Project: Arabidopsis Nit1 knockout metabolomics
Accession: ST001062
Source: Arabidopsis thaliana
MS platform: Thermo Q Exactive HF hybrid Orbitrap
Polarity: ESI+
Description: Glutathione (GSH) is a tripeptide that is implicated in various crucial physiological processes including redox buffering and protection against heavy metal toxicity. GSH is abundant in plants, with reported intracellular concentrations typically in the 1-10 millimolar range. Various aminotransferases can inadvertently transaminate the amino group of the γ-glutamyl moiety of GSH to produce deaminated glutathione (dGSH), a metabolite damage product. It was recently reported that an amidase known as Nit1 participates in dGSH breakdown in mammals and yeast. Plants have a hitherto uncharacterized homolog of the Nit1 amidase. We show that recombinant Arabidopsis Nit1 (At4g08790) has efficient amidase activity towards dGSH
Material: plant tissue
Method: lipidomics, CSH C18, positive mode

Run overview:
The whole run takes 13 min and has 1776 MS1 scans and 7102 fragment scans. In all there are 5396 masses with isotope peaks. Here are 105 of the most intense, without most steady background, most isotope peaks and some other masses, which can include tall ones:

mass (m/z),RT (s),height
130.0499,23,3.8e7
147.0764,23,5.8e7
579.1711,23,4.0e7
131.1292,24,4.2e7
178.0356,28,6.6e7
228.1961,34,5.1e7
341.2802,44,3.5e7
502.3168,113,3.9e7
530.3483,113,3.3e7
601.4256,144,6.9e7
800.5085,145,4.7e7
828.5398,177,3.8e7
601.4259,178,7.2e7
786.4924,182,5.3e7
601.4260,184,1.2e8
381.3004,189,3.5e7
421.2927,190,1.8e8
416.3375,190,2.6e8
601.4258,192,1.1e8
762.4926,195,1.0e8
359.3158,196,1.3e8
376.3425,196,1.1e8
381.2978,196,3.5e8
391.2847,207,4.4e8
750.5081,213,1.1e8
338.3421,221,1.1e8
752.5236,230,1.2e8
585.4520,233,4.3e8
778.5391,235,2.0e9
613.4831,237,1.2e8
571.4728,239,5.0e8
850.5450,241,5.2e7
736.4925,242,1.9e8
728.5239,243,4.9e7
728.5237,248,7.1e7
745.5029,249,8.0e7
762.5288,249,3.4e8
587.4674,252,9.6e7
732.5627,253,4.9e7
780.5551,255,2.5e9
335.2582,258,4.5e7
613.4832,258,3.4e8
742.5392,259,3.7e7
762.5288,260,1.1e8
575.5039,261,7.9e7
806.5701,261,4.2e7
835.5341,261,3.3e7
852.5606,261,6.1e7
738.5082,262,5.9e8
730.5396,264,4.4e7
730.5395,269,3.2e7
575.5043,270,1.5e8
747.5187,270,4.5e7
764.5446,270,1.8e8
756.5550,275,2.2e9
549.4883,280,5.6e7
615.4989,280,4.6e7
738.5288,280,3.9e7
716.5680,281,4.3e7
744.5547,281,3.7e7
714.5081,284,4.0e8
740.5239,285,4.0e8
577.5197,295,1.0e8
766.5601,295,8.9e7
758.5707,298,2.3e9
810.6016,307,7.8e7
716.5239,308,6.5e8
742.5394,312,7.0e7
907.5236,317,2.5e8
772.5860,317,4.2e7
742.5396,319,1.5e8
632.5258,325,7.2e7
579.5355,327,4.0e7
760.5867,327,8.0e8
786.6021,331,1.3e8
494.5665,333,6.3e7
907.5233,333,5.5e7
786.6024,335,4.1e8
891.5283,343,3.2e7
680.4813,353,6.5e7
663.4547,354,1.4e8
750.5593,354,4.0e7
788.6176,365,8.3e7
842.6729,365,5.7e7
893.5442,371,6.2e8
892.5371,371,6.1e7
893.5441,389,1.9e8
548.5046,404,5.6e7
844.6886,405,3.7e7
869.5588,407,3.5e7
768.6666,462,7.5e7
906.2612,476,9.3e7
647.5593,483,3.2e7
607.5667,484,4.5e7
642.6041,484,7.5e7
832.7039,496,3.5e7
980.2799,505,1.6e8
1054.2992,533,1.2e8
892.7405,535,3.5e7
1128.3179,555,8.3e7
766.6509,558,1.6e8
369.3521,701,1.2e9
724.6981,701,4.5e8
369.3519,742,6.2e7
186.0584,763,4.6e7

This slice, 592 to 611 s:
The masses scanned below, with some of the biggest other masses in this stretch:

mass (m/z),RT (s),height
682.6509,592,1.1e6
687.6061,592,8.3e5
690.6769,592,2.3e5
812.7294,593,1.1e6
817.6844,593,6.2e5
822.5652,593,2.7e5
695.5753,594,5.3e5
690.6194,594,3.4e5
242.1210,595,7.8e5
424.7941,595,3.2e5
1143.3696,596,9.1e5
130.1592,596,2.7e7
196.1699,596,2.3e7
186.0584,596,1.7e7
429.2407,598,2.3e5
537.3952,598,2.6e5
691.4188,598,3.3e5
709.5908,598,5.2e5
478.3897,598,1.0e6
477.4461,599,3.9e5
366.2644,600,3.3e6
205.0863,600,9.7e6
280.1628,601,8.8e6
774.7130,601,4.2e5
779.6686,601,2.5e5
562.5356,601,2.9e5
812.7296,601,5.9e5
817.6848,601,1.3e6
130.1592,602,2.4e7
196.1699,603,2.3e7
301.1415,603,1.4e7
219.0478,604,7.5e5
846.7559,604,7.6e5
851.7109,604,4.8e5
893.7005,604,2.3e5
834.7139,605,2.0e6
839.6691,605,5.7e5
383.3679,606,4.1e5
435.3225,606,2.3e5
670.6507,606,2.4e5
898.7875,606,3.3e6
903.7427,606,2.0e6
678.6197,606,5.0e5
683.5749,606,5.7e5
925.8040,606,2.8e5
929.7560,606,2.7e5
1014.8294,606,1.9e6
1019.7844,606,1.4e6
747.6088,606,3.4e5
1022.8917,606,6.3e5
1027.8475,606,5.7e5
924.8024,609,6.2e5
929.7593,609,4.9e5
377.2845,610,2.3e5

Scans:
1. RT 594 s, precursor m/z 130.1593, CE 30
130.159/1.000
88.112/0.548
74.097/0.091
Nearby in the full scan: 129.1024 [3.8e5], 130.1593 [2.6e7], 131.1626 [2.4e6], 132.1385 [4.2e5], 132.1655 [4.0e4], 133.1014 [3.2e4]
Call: Composition C8H20N+; not identified further. (p = 1.00). Likely class: Organonitrogen compounds.
Peak assignments: 74.097 C4H12N+ (loss of C4H8); 88.112 C5H14N+ (loss of C3H6); 130.159 precursor

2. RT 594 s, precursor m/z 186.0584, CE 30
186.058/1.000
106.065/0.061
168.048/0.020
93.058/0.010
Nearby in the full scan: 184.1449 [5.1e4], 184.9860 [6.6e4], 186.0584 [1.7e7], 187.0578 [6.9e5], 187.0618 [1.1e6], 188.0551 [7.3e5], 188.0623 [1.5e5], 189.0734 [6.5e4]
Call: Best ion formula, uncertain: C8H12NO2S+. The call may need more than this one scan. (p = 0.82).
Peak assignments: 93.058 C6H7N+•; 106.065 C7H8N+ (loss of CH4O2S); 168.048 C8H10NOS+ (loss of H2O); 186.058 precursor

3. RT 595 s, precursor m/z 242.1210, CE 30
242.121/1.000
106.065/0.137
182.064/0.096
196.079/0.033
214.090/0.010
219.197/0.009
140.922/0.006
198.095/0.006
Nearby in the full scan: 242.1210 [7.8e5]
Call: Best ion formula, uncertain: C12H20NO2S+. The call may need more than this one scan. (p = 0.66).
Peak assignments: 106.065 C7H8N+ (loss of C5H12O2S); 182.064 C9H12NOS+ (loss of C3H8O); 196.079 C10H14NOS+ (loss of C2H6O); 198.095 C10H16NOS+ (loss of C2H4O); 214.090 C10H16NO2S+ (loss of C2H4); 242.121 precursor

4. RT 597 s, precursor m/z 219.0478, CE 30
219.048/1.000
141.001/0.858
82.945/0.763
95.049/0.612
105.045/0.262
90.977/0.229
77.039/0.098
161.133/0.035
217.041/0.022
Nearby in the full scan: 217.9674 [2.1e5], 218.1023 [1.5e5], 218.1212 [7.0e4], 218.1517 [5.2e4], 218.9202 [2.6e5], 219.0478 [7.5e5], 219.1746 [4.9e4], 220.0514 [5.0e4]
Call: [M+H]+ of C12H10O2S; probably Diphenylsulfone, O=S(=O)(c1ccccc1)c1ccccc1 or a near isomer. (p = 0.82). Likely class: Benzene and substituted derivatives.
Peak assignments: 77.039 C6H5+ (loss of C6H6O2S); 95.049 C6H7O+ (loss of C6H4OS); 141.001 C6H5O2S+ (loss of C6H6)
Candidates for C12H10O2S [M+H]+, with the chance of each: Diphenylsulfone, O=S(=O)(c1ccccc1)c1ccccc1 (0.45); other (0.55)

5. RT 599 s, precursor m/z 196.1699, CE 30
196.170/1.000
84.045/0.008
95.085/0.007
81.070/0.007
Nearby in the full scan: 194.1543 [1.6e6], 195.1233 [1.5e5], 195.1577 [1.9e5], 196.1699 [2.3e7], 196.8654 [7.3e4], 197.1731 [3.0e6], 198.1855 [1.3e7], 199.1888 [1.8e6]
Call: Composition C12H22NO+; not identified further. (p = 1.00).
Peak assignments: 81.070 C6H9+ (loss of C6H13NO); 84.045 C4H6NO+ (loss of C8H16); 95.085 C7H11+ (loss of C5H11NO); 196.170 precursor

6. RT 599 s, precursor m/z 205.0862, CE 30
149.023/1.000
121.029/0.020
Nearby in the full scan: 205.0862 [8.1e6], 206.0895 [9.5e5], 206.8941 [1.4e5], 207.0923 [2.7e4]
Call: Composition C12H13O3+; not identified further. (p = 0.97).
Peak assignments: 149.023 C8H5O3+ (loss of C4H8)

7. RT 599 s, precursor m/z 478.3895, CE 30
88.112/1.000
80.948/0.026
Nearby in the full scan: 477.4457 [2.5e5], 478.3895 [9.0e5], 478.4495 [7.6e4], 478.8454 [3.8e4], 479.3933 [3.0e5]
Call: Composition C29H52NO4+; not identified further. (p = 0.99).
Peak assignments: 88.112 C5H14N+

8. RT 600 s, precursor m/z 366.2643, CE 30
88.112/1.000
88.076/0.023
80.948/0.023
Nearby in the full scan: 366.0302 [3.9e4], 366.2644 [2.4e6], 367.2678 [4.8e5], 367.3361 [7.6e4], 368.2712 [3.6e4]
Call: Best ion formula, uncertain: C21H36NO4+. (p = 0.74).
Peak assignments: 88.112 C5H14N+

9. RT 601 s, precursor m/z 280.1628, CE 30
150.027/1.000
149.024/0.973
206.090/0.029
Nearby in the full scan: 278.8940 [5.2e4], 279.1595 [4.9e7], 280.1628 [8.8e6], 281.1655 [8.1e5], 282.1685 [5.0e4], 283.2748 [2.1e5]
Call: Composition C16H23O4+; not identified further. What was isolated is the M+1 isotope of that ion.

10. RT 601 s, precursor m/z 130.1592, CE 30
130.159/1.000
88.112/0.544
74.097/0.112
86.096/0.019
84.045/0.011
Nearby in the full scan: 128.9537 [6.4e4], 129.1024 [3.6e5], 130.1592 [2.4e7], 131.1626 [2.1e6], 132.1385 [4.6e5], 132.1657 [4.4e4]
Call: Composition C8H20N+; not identified further. (p = 1.00). Likely class: Organonitrogen compounds.
Peak assignments: 74.097 C4H12N+ (loss of C4H8); 88.112 C5H14N+ (loss of C3H6); 130.159 precursor

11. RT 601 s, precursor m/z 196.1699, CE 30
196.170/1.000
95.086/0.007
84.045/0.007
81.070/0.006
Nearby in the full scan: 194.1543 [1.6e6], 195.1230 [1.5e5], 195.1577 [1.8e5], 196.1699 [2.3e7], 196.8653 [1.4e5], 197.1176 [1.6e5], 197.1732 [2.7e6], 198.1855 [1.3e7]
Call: Composition C12H22NO+; not identified further. (p = 1.00).
Peak assignments: 81.070 C6H9+ (loss of C6H13NO); 84.045 C4H6NO+ (loss of C8H16); 95.086 C7H11+ (loss of C5H11NO); 196.170 precursor

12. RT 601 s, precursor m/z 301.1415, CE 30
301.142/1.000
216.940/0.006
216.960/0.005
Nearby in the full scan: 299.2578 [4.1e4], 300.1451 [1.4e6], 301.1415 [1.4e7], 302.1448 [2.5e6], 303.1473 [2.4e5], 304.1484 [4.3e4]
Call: Composition C16H22NaO4+; not identified further. This scan alone may not settle the call.

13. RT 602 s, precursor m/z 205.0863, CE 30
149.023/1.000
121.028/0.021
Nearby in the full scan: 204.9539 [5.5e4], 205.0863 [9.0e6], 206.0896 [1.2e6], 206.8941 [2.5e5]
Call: Composition C12H13O3+; not identified further. (p = 0.96).
Peak assignments: 149.023 C8H5O3+ (loss of C4H8)
Candidates, with the chance of each: 4-acetyl-2-prop-2-enoxybenzaldehyde, C=CCOc1cc(C(C)=O)ccc1C=O as [M+H]+ (0.07); Monobutyl phthalate, CCCCOC(=O)c1ccccc1C(=O)O as [M+H-H2O]+ (0.03); other (0.90)

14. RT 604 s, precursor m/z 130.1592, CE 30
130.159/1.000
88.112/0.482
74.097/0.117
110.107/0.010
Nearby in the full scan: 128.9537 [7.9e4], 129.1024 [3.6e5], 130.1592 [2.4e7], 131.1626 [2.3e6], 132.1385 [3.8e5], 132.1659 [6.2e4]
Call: Composition C8H20N+; not identified further. (p = 1.00). Likely class: Organonitrogen compounds.
Peak assignments: 74.097 C4H12N+ (loss of C4H8); 88.112 C5H14N+ (loss of C3H6); 130.159 precursor

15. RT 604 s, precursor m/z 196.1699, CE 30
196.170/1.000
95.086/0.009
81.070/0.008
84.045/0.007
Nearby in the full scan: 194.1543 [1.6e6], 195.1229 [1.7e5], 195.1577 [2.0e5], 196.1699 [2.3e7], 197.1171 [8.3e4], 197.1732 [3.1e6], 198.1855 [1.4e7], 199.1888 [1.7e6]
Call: Composition C12H22NO+; not identified further. (p = 1.00).
Peak assignments: 81.070 C6H9+ (loss of C6H13NO); 84.045 C4H6NO+ (loss of C8H16); 95.086 C7H11+ (loss of C5H11NO); 196.170 precursor

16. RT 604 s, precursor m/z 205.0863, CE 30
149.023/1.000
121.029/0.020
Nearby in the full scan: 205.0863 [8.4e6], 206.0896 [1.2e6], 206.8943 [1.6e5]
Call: Composition C12H13O3+; not identified further. (p = 0.97).
Peak assignments: 149.023 C8H5O3+ (loss of C4H8)
Candidates, with the chance of each: 4-acetyl-2-prop-2-enoxybenzaldehyde, C=CCOc1cc(C(C)=O)ccc1C=O as [M+H]+ (0.06); Monobutyl phthalate, CCCCOC(=O)c1ccccc1C(=O)O as [M+H-H2O]+ (0.04); other (0.90)

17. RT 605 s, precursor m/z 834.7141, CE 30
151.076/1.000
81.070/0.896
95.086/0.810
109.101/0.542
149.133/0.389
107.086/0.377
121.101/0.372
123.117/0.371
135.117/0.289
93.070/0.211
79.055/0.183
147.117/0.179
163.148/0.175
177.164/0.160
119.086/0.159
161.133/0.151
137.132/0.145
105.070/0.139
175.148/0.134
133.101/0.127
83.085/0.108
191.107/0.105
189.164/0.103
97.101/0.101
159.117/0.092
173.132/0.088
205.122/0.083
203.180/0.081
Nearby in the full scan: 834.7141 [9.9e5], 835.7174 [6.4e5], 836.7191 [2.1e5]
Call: Small ions: 163.148 C12H19+, 161.133 C12H17+, 151.076 C9H11O2+, 149.133 C11H17+, 137.132 C10H17+, 135.117 C10H15+, 133.101 C10H13+, 123.117 C9H15+, 121.101 C9H13+, 119.086 C9H11+, 109.101 C8H13+, 107.086 C8H11+, 105.070 C8H9+, 97.101 C7H13+, 95.086 C7H11+, 93.070 C7H9+, 83.085 C6H11+, 81.070 C6H9+, 79.055 C6H7+.

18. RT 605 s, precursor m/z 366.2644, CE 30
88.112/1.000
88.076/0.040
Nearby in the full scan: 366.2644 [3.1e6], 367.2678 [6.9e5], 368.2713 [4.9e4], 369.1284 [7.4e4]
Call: Best ion formula, uncertain: C21H36NO4+. (p = 0.74).
Peak assignments: 88.076 C4H10NO+; 88.112 C5H14N+

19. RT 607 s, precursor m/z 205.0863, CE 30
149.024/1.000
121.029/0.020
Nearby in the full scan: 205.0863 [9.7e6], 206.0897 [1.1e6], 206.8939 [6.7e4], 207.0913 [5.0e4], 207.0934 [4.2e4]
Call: Composition C12H13O3+; not identified further. (p = 0.96).
Peak assignments: 149.024 C8H5O3+ (loss of C4H8)

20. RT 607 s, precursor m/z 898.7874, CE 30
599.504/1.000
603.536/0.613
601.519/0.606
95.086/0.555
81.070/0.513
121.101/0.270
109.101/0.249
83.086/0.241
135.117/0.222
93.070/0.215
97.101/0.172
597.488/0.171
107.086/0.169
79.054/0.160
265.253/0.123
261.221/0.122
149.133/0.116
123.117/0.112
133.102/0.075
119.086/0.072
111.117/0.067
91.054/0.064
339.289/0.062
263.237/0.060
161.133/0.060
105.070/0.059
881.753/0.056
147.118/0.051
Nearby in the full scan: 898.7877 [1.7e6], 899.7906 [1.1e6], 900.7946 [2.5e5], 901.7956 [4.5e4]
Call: Lipid: TG 54:5 (C57H100O6, [M+NH4]+). Sum composition; the individual chains are not resolved.
Peak assignments: 79.054 C6H7+; 81.070 C6H9+; 83.086 C6H11+; 91.054 C7H7+; 93.070 C7H9+; 95.086 C7H11+; 97.101 C7H13+; 105.070 C8H9+; 107.086 C8H11+; 109.101 C8H13+; 111.117 C8H15+; 119.086 C9H11+; 121.101 C9H13+; 123.117 C9H15+; 133.102 C10H13+; 135.117 C10H15+; 147.118 C11H15+; 149.133 C11H17+; 161.133 C12H17+; 263.237 C18H31O+; 265.253 C18H33O+; 339.289 C21H39O3+; 597.488 C39H65O4+; 599.504 C39H67O4+; 601.519 C39H69O4+; 603.536 C39H71O4+

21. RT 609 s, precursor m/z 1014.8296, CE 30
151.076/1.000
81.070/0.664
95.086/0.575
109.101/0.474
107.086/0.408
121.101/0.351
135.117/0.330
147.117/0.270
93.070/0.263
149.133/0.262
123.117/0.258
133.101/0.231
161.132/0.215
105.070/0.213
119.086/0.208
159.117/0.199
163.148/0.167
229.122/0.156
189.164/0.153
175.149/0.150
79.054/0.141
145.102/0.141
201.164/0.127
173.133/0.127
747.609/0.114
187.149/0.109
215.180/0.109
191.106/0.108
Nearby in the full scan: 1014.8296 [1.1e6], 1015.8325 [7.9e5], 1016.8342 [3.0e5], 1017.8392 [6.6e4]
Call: Small ions: 173.133 C13H17+, 163.148 C12H19+, 161.132 C12H17+, 159.117 C12H15+, 151.076 C9H11O2+, 149.133 C11H17+, 147.117 C11H15+, 145.102 C11H13+, 135.117 C10H15+, 133.101 C10H13+, 123.117 C9H15+, 121.101 C9H13+, 119.086 C9H11+, 109.101 C8H13+, 107.086 C8H11+, 105.070 C8H9+, 95.086 C7H11+, 93.070 C7H9+, 81.070 C6H9+, 79.054 C6H7+.

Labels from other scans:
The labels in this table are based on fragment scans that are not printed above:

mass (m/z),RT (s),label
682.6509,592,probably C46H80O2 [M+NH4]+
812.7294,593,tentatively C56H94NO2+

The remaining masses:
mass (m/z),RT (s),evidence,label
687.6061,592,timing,probably [M+Na]+ of the molecule that gives 682.6509 (C46H80O2)
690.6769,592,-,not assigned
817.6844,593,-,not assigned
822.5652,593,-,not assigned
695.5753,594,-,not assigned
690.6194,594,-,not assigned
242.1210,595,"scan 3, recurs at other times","tentatively C12H20NO2S+ (perhaps background, or a peak's tail)"
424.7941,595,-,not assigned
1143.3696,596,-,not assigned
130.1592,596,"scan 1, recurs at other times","C8H20N+ (perhaps background, or a peak's tail)"
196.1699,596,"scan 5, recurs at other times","C12H22NO+ (perhaps background, or a peak's tail)"
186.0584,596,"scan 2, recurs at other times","tentatively C8H12NO2S+ (perhaps background, or a peak's tail)"
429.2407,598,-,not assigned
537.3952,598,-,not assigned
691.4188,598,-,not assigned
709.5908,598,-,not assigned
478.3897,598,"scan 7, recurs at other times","C29H52NO4+ (perhaps background, or a peak's tail)"
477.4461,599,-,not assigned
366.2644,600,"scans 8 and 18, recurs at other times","tentatively C21H36NO4+ (perhaps background, or a peak's tail)"
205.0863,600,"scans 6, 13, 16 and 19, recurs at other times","C12H13O3+ (perhaps background, or a peak's tail)"
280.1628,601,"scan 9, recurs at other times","perhaps an isotope peak of C16H23O4+ (perhaps background, or a peak's tail)"
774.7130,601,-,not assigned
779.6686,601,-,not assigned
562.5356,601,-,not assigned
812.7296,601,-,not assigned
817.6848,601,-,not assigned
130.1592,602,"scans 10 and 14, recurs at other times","C8H20N+ (perhaps background, or a peak's tail)"
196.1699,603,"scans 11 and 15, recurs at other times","C12H22NO+ (perhaps background, or a peak's tail)"
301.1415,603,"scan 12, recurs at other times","probably C16H22NaO4+ (perhaps background, or a peak's tail)"
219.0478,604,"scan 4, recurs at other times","likely Diphenylsulfone or an isomer, C12H10O2S [M+H]+, usually a lab contaminant (perhaps background, or a peak's tail)"
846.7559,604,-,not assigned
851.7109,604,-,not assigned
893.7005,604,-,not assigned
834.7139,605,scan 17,not assigned
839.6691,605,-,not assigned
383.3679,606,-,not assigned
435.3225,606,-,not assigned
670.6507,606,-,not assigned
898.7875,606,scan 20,"TG 54:5, C57H100O6 [M+NH4]+"
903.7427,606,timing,probably [M+Na]+ of the molecule that gives 898.7875 (TG 54:5)
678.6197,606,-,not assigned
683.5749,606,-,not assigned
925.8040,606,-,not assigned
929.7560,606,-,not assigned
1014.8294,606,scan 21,not assigned
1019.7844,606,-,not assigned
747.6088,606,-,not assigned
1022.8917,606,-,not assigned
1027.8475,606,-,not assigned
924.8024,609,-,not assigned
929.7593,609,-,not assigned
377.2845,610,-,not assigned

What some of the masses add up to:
- At 592 s, 2 masses probably come from one molecule, C46H80O2: 682.6509 [M+NH4]+ and 687.6061 [M+Na]+.
- At 606 s, 2 masses probably come from one molecule, TG 54:5 (C57H100O6): 898.7875 [M+NH4]+ and 903.7427 [M+Na]+.